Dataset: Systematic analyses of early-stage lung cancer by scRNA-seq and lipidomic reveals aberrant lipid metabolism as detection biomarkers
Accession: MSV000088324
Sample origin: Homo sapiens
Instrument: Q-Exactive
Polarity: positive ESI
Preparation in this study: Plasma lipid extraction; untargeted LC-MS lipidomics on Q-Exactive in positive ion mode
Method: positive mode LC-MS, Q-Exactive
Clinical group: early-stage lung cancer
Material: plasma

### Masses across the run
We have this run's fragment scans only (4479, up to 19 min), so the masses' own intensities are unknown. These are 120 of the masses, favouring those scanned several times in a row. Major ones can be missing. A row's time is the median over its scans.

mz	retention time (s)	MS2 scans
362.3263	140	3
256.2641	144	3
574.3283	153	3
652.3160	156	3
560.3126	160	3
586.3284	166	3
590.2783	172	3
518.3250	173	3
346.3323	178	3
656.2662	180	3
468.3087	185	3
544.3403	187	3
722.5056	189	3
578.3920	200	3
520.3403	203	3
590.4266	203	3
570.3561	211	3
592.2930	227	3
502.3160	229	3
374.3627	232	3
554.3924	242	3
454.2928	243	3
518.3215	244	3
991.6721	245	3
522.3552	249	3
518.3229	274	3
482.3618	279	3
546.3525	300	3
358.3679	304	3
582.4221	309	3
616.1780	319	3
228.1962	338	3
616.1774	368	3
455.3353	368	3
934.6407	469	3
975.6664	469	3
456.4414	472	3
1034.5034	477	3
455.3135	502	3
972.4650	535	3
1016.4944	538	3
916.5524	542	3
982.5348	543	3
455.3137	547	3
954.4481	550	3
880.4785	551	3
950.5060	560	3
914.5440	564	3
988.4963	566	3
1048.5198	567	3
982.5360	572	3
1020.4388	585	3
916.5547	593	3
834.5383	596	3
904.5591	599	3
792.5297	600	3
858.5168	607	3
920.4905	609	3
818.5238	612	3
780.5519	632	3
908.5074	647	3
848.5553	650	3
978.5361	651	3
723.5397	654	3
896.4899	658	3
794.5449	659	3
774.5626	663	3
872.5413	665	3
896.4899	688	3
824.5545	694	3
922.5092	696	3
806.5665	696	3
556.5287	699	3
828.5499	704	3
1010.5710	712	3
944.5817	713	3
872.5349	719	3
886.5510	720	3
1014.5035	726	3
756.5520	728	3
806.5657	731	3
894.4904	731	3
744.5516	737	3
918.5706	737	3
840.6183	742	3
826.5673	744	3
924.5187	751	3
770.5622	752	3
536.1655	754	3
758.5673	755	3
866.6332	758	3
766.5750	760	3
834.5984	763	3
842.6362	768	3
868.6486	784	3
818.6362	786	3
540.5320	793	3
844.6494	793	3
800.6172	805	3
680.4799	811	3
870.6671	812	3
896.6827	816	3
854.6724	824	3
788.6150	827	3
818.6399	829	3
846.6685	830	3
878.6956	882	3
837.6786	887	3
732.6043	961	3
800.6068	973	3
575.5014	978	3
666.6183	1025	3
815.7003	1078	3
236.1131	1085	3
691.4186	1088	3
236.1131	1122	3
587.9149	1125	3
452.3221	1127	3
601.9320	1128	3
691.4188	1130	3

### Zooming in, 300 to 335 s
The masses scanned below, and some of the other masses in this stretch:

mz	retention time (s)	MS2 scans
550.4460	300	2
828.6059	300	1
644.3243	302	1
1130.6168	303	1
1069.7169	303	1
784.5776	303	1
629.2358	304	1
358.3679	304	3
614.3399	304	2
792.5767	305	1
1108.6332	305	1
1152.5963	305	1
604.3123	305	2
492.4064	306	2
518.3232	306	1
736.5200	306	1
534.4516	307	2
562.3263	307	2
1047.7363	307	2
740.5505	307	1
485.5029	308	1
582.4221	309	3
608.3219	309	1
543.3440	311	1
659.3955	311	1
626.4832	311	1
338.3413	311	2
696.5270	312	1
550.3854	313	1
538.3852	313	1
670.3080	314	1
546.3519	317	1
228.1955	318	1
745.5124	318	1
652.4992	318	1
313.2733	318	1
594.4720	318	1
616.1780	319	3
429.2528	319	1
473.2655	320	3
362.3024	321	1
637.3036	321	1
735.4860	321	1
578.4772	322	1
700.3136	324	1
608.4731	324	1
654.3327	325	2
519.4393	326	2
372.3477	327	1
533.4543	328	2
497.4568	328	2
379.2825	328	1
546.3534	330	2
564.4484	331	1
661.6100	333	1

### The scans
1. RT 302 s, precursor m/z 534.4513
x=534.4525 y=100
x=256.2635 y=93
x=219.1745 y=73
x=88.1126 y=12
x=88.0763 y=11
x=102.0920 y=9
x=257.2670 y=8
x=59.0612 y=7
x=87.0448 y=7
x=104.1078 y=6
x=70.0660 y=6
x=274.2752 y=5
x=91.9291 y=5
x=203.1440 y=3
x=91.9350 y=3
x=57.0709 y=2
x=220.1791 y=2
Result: Ion formula probably C33H60NO4+.
Peak formulas, by exact mass: m/z 70.0660 C4H8N+ | m/z 87.0448 C4H7O2+ | m/z 88.0763 C4H10NO+ | m/z 88.1126 C5H14N+ | m/z 102.0920 C5H12NO+ | m/z 104.1078 C5H14NO+ | m/z 219.1745 C15H23O+ | m/z 256.2635 C16H34NO+ | m/z 274.2752 C16H36NO2+ | m/z 534.4525 C33H60NO4+ precursor
Possible structures for C33H59NO4 [M+H]+ (probability): 13% CCCCCCCCCCCCN(CCO)CCOC(=O)CCc1cc(C(C)(C)C)c(O)c(C(C)(C)C)c1 (in silico) | 87% not listed

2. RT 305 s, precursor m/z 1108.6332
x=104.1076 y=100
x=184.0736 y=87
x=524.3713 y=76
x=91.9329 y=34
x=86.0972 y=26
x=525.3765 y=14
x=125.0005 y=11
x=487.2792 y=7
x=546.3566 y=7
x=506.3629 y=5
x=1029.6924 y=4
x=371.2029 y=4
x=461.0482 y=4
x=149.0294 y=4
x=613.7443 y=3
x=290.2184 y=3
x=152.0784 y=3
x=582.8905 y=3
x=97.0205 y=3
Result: Fragments with one fitting formula: 104.1076 C5H14NO+, 86.0972 C5H12N+.

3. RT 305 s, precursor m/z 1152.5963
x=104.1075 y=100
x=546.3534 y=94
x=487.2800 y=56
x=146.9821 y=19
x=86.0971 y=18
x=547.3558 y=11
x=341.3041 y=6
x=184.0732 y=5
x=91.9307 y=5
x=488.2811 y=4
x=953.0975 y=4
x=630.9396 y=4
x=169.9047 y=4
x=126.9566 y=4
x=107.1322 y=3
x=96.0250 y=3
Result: Fragments with one fitting formula: 104.1075 C5H14NO+, 86.0971 C5H12N+.

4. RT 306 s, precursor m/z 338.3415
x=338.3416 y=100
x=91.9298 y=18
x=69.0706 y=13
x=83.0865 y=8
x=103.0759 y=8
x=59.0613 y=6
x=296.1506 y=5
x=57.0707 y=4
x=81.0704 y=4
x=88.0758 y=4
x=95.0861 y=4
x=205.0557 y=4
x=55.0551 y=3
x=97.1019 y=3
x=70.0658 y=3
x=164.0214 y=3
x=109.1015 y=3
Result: Ion formula C22H44NO+; adduct and structure open.
Peak formulas, by exact mass: m/z 55.0551 C4H7+ | m/z 57.0707 C4H9+ | m/z 69.0706 C5H9+ | m/z 70.0658 C4H8N+ | m/z 81.0704 C6H9+ | m/z 83.0865 C6H11+ | m/z 88.0758 C4H10NO+ | m/z 95.0861 C7H11+ | m/z 97.1019 C7H13+ | m/z 109.1015 C8H13+ | m/z 338.3416 C22H44NO+ precursor

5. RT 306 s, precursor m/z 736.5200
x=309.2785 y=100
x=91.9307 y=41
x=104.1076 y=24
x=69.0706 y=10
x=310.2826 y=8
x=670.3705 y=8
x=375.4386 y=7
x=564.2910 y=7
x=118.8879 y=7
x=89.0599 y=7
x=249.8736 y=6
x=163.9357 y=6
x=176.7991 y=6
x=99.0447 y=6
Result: Ion formula probably C38H74NO12+.
Peak formulas, by exact mass: m/z 69.0706 C5H9+ | m/z 89.0599 C4H9O2+ | m/z 99.0447 C5H7O2+ | m/z 309.2785 C20H37O2+

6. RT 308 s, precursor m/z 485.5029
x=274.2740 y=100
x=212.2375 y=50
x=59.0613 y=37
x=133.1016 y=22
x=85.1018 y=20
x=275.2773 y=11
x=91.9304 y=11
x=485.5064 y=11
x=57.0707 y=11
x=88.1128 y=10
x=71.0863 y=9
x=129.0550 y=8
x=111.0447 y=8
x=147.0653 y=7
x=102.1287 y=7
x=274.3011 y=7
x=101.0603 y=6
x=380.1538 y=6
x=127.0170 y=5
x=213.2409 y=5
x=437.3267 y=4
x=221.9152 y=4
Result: Fragments with one fitting formula: 133.1016 C10H13+, 102.1287 C6H16N+, 88.1128 C5H14N+, 85.1018 C6H13+, 71.0863 C5H11+, 59.0613 C2H7N2+, 57.0707 C4H9+. Formula candidates: C30H65N2O2+ 0.34.

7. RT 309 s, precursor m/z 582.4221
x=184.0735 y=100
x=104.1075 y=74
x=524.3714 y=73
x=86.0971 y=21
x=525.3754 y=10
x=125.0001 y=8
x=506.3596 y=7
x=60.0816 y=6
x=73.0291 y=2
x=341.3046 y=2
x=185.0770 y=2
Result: Fragments with one fitting formula: 104.1075 C5H14NO+, 86.0971 C5H12N+, 60.0816 C3H10N+.

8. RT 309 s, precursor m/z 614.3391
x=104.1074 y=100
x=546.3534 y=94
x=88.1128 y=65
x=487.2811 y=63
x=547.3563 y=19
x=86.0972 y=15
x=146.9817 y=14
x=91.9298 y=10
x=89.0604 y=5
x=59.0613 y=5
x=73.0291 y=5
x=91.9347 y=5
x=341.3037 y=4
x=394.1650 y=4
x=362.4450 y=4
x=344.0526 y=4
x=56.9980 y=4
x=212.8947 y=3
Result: Fragments with one fitting formula: 104.1074 C5H14NO+, 89.0604 C4H9O2+, 88.1128 C5H14N+, 86.0972 C5H12N+, 73.0291 C3H5O2+, 59.0613 C2H7N2+.

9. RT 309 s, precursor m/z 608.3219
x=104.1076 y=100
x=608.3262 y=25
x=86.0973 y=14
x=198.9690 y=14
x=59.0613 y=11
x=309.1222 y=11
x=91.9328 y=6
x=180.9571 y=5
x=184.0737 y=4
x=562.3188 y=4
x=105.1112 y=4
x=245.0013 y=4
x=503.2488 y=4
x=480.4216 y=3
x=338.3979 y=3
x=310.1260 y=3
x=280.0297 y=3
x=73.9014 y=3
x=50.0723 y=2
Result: Ion formula probably C28H51NO11P+.
Peak formulas, by exact mass: m/z 86.0973 C5H12N+ | m/z 104.1076 C5H14NO+ | m/z 184.0737 C5H15NO4P+ | m/z 562.3188 C27H49NO9P+ (loss of CH2O2) | m/z 608.3262 C28H51NO11P+ precursor
Possible structures for C28H50NO11P [M+H]+ (probability): 25% 2-(prostaglandin G2)-glycero-3-phosphocholine, CCCCCC(C=CC1C2CC(OO2)C1CC=CCCCC(=O)OC(CO)COP(=O)([O-])OCC[N+](C)(C)C)OO | 6% CCCCCC(O)C=CC1C(O)CC(O)C1CC=CCC(=O)OC(COC(C)=O)COP(=O)([O-])OCC[N+](C)(C)C | 5% CCCCCC(O)C=CC1C(O)CC(O)C1CC=CCC(=O)OCC(COP(=O)([O-])OCC[N+](C)(C)C)OC(C)=O | 64% not listed

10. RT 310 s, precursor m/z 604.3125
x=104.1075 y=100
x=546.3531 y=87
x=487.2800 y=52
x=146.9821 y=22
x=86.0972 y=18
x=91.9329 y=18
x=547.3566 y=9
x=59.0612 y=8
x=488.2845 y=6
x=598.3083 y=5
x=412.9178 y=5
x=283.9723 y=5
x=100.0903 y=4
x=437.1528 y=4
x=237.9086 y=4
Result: Fragments with one fitting formula: 104.1075 C5H14NO+, 86.0972 C5H12N+, 59.0612 C2H7N2+.

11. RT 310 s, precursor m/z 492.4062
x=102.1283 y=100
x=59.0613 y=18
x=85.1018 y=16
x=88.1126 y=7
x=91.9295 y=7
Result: Ion formula probably C30H54NO4+.
Peak formulas, by exact mass: m/z 85.1018 C6H13+ | m/z 88.1126 C5H14N+ | m/z 102.1283 C6H16N+

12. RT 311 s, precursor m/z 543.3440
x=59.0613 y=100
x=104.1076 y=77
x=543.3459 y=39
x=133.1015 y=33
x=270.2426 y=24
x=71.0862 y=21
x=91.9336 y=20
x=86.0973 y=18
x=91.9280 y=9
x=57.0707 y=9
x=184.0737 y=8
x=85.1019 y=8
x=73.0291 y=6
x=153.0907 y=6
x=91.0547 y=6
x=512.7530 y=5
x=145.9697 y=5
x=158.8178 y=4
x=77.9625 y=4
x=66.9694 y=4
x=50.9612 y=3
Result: Fragments with one fitting formula: 133.1015 C10H13+, 104.1076 C5H14NO+, 91.0547 C7H7+, 86.0973 C5H12N+, 85.1019 C6H13+, 73.0291 C3H5O2+, 71.0862 C5H11+, 59.0613 C2H7N2+, 57.0707 C4H9+. Formula candidates: C31H47N2O6+ 0.11.

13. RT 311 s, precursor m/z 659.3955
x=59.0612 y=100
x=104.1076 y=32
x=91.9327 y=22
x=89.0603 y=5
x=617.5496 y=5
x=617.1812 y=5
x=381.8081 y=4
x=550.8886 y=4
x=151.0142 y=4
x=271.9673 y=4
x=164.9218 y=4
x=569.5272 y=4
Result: Fragments with one fitting formula: 104.1076 C5H14NO+, 89.0603 C4H9O2+, 59.0612 C2H7N2+.

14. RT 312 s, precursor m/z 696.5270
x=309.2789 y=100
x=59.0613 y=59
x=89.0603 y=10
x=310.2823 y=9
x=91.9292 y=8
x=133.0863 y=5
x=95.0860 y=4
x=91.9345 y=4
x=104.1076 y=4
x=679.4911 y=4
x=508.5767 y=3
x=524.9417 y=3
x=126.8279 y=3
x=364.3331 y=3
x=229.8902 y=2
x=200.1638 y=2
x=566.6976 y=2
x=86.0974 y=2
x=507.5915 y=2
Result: Tentatively CCCCCCCCC=CCCCCCCCC(=O)OCCOCCOCCOCCOCCOCCOCCOCCOCCO or a related isomer (C36H70O11, [M+NH4]+). Class: Fatty Acyls.
Peak formulas, by exact mass: m/z 89.0603 C4H9O2+ | m/z 95.0860 C7H11+ | m/z 133.0863 C6H13O3+ | m/z 309.2789 C20H37O2+

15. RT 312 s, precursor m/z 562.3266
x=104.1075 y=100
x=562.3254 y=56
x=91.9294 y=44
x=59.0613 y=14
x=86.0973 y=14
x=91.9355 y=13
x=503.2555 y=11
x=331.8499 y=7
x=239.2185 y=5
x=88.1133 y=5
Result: Tentatively the lipid LPC 18:0 (C26H54NO7P, [M+K]+).
Peak formulas, by exact mass: m/z 86.0973 C5H12N+ | m/z 88.1133 C5H14N+ | m/z 104.1075 C5H14NO+ | m/z 503.2555 C23H45KO7P+ (loss of C3H9N) | m/z 562.3254 C26H54KNO7P+ precursor

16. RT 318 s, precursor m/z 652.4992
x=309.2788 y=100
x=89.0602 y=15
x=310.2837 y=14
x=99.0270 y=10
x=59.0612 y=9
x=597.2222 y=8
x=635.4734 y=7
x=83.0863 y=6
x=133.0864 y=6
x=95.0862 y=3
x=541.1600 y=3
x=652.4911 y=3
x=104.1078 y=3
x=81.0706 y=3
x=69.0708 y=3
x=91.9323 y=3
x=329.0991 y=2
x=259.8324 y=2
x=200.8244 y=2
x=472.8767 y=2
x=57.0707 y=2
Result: Tentatively CCCCCCCCC=CCCCCCCCC(=O)OCCOCCOCCOCCOCCOCCOCCOCCO or a related isomer (C34H66O10, [M+NH4]+). Class: Fatty Acyls.
Peak formulas, by exact mass: m/z 83.0863 C6H11+ | m/z 309.2788 C20H37O2+ | m/z 635.4734 C34H67O10+ (loss of NH3)

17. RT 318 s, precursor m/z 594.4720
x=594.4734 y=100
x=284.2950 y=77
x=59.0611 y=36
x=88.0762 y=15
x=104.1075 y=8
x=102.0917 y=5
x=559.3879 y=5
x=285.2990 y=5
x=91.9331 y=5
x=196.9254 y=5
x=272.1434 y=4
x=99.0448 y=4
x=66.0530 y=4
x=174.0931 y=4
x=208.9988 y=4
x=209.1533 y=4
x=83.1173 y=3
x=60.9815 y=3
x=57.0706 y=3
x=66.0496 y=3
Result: Fragments with one fitting formula: 104.1075 C5H14NO+, 88.0762 C4H10NO+, 59.0611 C2H7N2+.

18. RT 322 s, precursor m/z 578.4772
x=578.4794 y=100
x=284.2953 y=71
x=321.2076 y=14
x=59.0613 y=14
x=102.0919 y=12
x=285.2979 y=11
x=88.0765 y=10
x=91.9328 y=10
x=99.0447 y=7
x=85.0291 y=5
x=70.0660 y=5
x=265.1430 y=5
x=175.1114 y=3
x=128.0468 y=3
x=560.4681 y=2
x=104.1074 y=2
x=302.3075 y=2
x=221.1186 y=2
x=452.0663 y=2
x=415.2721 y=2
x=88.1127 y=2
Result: Formula candidates: C35H64NO5+ 0.88. Assuming C35H64NO5+: fragments: 321.2076 C19H29O4+, 284.2953 C18H38NO+, 265.1430 C15H21O4+, 102.0919 C5H12NO+, 99.0447 C5H7O2+, 88.0765 C4H10NO+, 85.0291 C4H5O2+, 70.0660 C4H8N+.

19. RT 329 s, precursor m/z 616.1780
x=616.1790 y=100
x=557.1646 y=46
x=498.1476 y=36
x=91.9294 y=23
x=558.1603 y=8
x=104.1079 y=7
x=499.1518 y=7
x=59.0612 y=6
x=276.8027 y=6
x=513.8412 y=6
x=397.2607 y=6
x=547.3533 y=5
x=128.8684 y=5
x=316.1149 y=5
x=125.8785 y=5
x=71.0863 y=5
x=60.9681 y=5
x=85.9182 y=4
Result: Fragments with one fitting formula: 104.1079 C5H14NO+, 71.0863 C5H11+, 59.0612 C2H7N2+.

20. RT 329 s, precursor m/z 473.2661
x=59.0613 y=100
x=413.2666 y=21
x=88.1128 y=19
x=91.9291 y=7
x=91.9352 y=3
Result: Fragments with one fitting formula: 88.1128 C5H14N+, 59.0613 C2H7N2+.

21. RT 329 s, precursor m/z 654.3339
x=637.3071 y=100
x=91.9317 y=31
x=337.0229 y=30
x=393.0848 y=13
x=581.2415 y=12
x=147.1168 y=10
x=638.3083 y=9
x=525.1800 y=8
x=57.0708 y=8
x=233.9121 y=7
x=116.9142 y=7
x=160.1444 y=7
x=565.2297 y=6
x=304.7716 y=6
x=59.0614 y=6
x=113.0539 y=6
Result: [M+NH4]+ of C33H50O8P2; best candidate, uncertain: CC(C)(C)c1ccc(OP2(=O)OCC3(CO2)COP(=O)(Oc2ccc(C(C)(C)C)cc2C(C)(C)C)OC3)c(C(C)(C)C)c1. This scan alone may not settle the call.
Peak formulas, by exact mass: m/z 57.0708 C4H9+ | m/z 147.1168 C11H15+ | m/z 393.0848 C15H23O8P2+ | m/z 525.1800 C25H35O8P2+ | m/z 581.2415 C29H43O8P2+ (loss of C4H11N) | m/z 637.3071 C33H51O8P2+ (loss of NH3)
Possible structures for C33H50O8P2 [M+NH4]+ (probability): 57% CC(C)(C)c1ccc(OP2(=O)OCC3(CO2)COP(=O)(Oc2ccc(C(C)(C)C)cc2C(C)(C)C)OC3)c(C(C)(C)C)c1 | 43% not listed

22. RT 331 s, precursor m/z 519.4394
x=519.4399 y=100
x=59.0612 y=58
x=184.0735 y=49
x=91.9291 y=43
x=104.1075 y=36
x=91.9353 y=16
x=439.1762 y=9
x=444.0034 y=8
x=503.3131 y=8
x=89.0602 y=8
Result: Fragments with one fitting formula: 104.1075 C5H14NO+, 89.0602 C4H9O2+, 59.0612 C2H7N2+.

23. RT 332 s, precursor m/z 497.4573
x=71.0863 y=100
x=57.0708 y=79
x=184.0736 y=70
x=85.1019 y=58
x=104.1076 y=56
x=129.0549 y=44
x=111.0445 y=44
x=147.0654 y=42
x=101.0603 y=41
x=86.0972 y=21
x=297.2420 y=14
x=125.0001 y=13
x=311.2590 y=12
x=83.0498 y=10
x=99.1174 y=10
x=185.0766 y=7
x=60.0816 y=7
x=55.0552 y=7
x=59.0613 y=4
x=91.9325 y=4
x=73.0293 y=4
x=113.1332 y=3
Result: Fragments with one fitting formula: 104.1076 C5H14NO+, 99.1174 C7H15+, 86.0972 C5H12N+, 85.1019 C6H13+, 71.0863 C5H11+, 60.0816 C3H10N+, 57.0708 C4H9+, 55.0552 C4H7+.

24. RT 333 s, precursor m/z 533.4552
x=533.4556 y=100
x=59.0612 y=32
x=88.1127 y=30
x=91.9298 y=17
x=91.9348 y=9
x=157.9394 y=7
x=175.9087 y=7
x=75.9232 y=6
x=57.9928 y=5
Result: Ion formula C32H62NaO4+; adduct and structure open. This ion alone may not settle the call.

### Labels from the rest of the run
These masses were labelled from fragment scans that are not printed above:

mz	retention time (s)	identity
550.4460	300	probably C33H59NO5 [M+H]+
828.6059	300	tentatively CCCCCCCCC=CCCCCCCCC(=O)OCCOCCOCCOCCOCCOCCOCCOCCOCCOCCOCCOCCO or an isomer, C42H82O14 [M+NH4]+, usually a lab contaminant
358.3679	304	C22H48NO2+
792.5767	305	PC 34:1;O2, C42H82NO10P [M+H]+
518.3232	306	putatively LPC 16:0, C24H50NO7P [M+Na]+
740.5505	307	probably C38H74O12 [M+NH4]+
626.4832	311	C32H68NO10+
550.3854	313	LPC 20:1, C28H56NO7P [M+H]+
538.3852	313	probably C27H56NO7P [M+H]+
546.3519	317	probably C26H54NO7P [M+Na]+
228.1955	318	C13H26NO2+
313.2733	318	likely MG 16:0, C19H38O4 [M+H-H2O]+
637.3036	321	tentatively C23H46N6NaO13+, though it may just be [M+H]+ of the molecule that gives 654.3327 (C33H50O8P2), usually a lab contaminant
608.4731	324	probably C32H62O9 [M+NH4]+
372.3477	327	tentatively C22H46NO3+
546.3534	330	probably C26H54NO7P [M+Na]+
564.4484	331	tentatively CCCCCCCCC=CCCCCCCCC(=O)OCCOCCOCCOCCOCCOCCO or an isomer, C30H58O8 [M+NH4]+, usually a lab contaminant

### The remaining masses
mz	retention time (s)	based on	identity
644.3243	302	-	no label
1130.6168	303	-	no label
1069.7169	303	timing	probably [2M+Na]+ of the molecule that gives 562.3263 (tentatively LPC 18:0)
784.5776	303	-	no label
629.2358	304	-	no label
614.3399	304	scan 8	no label
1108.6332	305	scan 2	no label
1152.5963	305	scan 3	no label
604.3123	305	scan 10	no label
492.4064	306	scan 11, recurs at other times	tentatively C30H54NO4+ (perhaps background, or a peak's tail)
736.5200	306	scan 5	tentatively C38H74NO12+
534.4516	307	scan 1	tentatively C33H60NO4+
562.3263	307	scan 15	tentatively LPC 18:0, C26H54NO7P [M+K]+
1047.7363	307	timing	probably [2M+H]+ of the molecule that gives 562.3263 (tentatively LPC 18:0)
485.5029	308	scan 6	no label
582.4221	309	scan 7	no label
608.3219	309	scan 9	tentatively C28H51NO11P+
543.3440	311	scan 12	no label
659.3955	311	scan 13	no label
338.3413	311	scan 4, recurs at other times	C22H44NO+ (perhaps background, or a peak's tail)
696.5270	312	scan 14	tentatively CCCCCCCCC=CCCCCCCCC(=O)OCCOCCOCCOCCOCCOCCOCCOCCOCCO or an isomer, C36H70O11 [M+NH4]+, usually a lab contaminant
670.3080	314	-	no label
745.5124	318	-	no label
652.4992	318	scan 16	tentatively CCCCCCCCC=CCCCCCCCC(=O)OCCOCCOCCOCCOCCOCCOCCOCCO or an isomer, C34H66O10 [M+NH4]+, usually a lab contaminant
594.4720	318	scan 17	no label
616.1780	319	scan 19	no label
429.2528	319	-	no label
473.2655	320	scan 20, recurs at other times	no label (perhaps background, or a peak's tail)
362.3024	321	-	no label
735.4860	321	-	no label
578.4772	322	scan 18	no label
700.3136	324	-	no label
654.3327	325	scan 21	tentatively CC(C)(C)c1ccc(OP2(=O)OCC3(CO2)COP(=O)(Oc2ccc(C(C)(C)C)cc2C(C)(C)C)OC3)c(C(C)(C)C)c1, C33H50O8P2 [M+NH4]+, usually a lab contaminant
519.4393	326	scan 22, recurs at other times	no label (perhaps background, or a peak's tail)
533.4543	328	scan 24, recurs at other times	probably C32H62NaO4+ (perhaps background, or a peak's tail)
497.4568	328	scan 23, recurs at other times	no label (perhaps background, or a peak's tail)
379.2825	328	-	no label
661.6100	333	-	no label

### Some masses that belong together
- At 307 s, 3 masses probably come from one molecule, tentatively LPC 18:0 (C26H54NO7P): 562.3263 [M+K]+, 1047.7363 [2M+H]+ and 1069.7169 [2M+Na]+.